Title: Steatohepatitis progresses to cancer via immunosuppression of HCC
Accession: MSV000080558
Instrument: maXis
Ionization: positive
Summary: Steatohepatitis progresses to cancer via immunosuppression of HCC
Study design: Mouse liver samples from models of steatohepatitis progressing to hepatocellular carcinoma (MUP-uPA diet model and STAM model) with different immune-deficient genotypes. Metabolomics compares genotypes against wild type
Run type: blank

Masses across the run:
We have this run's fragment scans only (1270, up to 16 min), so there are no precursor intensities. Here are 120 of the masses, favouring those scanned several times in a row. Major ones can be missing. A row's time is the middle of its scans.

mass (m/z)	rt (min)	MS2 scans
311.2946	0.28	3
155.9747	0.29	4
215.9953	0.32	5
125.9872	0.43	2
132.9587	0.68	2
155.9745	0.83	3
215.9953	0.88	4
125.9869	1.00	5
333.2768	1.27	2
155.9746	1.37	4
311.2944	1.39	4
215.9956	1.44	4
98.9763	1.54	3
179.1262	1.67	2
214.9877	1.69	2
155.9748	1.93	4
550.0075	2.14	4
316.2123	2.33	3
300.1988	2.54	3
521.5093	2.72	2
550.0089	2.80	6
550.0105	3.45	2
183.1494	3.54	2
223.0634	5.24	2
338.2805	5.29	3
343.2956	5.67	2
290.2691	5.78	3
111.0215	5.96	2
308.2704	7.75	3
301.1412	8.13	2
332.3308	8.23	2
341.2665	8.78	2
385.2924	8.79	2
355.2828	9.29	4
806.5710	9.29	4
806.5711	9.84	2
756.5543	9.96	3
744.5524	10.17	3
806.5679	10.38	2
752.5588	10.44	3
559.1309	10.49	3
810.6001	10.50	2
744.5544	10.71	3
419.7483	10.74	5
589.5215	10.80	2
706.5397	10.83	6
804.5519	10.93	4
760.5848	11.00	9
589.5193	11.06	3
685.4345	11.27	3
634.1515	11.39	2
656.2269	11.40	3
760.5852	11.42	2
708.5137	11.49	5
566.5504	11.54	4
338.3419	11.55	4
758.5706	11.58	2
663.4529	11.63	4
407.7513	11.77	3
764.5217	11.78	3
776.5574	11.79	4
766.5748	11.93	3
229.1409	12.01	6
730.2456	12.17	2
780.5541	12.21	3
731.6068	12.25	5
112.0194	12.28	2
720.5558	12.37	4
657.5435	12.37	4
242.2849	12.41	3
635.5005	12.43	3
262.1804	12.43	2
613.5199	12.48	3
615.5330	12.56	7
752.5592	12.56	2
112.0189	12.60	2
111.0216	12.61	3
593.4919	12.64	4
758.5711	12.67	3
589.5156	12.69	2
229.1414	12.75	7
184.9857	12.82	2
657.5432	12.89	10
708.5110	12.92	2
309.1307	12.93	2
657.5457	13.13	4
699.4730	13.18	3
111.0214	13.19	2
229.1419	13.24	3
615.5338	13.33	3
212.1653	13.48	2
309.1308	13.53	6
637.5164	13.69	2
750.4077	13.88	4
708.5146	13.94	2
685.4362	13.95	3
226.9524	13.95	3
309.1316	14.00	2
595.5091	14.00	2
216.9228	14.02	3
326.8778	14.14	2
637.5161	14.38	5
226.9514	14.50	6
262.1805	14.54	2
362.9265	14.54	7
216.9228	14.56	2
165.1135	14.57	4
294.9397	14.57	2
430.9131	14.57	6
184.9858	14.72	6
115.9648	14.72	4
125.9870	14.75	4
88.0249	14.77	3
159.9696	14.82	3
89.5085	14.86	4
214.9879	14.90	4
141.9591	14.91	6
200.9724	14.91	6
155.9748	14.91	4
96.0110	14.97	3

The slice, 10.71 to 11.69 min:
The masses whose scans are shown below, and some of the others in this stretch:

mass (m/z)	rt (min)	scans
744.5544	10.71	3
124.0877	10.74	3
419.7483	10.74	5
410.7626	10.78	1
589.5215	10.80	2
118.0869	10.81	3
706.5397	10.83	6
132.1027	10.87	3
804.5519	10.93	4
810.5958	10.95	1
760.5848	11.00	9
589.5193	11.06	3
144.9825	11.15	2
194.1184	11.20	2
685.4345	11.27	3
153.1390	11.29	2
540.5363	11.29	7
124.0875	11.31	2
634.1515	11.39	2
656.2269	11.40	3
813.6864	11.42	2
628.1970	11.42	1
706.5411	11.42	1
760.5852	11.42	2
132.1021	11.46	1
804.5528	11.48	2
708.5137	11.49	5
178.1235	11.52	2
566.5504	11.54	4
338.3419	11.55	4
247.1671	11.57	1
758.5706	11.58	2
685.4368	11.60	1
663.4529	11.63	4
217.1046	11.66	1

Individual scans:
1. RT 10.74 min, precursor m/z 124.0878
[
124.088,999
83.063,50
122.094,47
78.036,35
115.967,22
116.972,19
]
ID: Tentative composition C6H10N3+. A better scan would help confirm this.

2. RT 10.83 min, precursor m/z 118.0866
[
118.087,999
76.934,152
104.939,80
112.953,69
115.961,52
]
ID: Tentative composition C5H12NO2+. A better scan would help confirm this.

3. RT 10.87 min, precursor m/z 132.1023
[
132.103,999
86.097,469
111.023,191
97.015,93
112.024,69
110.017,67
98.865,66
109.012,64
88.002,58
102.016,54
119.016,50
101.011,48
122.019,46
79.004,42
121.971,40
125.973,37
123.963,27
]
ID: Ion C6H14NO2+, likely [M+H]+ of C6H13NO2; structure open.

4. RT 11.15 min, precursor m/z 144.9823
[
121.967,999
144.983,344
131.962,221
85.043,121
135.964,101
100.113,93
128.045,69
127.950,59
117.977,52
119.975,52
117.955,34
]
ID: Tentative composition C2H7ClO3P+. A better scan would help confirm this. Some main peaks are unassigned, so the spectrum may be mixed.

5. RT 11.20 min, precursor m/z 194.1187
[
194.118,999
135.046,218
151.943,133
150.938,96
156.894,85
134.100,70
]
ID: Ion formula C11H16NO2+; adduct and structure open. A better scan would help confirm this.

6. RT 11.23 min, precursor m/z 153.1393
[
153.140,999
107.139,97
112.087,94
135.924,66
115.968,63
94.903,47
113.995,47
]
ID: Tentative composition C9H17N2+. A better scan would help confirm this.

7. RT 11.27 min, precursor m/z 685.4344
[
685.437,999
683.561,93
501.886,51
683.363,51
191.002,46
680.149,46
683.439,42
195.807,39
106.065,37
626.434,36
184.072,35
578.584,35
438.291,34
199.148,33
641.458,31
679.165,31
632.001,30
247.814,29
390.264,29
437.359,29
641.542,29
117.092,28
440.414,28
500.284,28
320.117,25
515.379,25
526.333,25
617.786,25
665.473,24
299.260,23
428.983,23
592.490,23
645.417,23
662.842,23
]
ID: Unassigned.

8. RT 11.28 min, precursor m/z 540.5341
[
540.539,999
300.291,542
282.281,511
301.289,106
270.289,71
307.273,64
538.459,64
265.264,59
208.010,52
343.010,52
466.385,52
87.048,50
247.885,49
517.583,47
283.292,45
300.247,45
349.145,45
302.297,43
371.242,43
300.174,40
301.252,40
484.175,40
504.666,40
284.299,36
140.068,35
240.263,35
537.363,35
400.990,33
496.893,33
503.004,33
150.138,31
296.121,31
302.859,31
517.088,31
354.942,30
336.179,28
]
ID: Tentative composition C34H70NO3+. Confidence 0.57.
Assigned peaks: m/z 540.539 C34H70NO3+ (precursor) | m/z 300.291 C18H38NO2+ | m/z 282.281 C18H36NO+

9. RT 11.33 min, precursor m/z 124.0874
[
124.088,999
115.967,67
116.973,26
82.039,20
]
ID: Ion formula C6H10N3+; adduct and structure open. A better scan would help confirm this.

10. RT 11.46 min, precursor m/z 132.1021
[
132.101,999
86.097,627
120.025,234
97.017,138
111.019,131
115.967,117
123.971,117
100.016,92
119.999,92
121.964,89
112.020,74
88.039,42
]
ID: Ion C6H14NO2+, likely [M+H]+ of C6H13NO2; structure open.

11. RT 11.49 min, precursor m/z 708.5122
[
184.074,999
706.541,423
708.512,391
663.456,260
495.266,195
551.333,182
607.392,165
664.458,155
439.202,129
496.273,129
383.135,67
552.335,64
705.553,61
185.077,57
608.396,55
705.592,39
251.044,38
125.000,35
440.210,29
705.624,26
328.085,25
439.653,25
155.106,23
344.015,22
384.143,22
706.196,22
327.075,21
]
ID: Tentative composition C37H75NO9P+. A better scan would help confirm this. Confidence 0.62.
Assigned peaks: m/z 708.512 C37H75NO9P+ (precursor) | m/z 664.458 C34H67NO9P+ | m/z 663.456 C35H68O9P+ | m/z 607.392 C31H60O9P+ | m/z 551.333 C27H52O9P+ | m/z 495.266 C23H44O9P+
Candidates for C37H75NO9P [M]+, with the chance of each: CCCCCCCCCCCCCCCC(=O)OCC(COP(=O)(O)OCC[N+](C)(C)C)OC(=O)CCCCCCCCCCCOC (0.11) | something else (0.89)

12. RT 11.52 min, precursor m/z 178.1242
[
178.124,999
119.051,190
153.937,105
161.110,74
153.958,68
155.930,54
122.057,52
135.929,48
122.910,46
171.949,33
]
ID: Ion formula C11H16NO+; adduct and structure open. A better scan would help confirm this.

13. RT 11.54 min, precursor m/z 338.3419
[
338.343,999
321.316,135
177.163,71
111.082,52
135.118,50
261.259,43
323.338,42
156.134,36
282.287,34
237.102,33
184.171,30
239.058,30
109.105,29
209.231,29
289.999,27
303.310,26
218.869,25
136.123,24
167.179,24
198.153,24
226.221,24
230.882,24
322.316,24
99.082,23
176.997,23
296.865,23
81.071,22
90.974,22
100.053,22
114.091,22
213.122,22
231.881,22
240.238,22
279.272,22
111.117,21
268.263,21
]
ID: Tentative composition C22H44NO+.

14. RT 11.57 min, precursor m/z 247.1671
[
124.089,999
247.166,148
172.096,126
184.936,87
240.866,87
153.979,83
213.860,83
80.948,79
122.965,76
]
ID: Tentative composition C16H23O2+. A better scan would help confirm this. Confidence 0.72.

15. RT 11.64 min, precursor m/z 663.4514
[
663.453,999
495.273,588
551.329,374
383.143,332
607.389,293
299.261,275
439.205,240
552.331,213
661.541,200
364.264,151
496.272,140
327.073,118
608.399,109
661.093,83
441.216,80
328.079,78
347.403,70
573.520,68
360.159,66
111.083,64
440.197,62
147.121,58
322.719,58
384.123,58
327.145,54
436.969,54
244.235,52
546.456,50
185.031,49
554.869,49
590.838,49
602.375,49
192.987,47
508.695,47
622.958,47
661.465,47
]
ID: Ion formula C42H64O4P+; adduct and structure open.

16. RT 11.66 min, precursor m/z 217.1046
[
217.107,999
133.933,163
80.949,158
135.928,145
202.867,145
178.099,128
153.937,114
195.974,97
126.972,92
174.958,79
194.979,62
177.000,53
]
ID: Likely inorganic or metal-containing ion. A better scan would help confirm this. Confidence 0.78.

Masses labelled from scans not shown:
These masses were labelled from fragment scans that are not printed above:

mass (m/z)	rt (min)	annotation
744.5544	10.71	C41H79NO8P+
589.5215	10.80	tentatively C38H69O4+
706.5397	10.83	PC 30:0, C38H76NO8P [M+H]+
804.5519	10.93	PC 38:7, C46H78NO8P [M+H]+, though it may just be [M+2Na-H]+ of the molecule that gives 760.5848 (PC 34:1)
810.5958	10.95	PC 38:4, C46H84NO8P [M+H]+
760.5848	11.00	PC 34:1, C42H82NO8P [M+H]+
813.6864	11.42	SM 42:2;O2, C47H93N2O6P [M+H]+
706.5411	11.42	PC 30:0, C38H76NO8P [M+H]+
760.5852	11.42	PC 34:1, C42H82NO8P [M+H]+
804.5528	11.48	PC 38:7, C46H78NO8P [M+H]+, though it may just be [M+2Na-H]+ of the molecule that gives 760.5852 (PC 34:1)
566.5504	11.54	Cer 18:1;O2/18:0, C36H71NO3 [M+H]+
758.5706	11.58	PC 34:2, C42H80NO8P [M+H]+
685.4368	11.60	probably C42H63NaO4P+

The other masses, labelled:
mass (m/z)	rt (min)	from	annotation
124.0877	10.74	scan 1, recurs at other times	tentatively C6H10N3+ (perhaps background, or a peak's tail)
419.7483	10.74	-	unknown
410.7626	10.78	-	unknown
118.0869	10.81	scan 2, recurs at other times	tentatively C5H12NO2+ (perhaps background, or a peak's tail)
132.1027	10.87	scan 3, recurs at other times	probably C6H13NO2 [M+H]+ (perhaps background, or a peak's tail)
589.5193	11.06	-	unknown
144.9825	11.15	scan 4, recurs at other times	tentatively C2H7ClO3P+ (the spectrum may be mixed) (perhaps background, or a peak's tail)
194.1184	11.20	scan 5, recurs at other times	probably C11H16NO2+ (perhaps background, or a peak's tail)
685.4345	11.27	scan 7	unknown
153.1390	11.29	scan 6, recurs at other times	tentatively C9H17N2+ (perhaps background, or a peak's tail)
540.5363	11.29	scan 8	tentatively C34H70NO3+
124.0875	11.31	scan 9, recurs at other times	probably C6H10N3+ (perhaps background, or a peak's tail)
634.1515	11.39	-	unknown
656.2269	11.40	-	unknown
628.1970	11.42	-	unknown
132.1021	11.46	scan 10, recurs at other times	probably C6H13NO2 [M+H]+ (perhaps background, or a peak's tail)
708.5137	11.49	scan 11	tentatively C37H75NO9P+
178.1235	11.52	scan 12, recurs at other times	probably C11H16NO+ (perhaps background, or a peak's tail)
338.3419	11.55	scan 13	tentatively C22H44NO+
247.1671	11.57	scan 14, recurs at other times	tentatively C16H23O2+ (perhaps background, or a peak's tail)
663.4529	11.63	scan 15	probably C42H64O4P+
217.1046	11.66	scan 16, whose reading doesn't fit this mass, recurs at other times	unknown (perhaps background, or a peak's tail)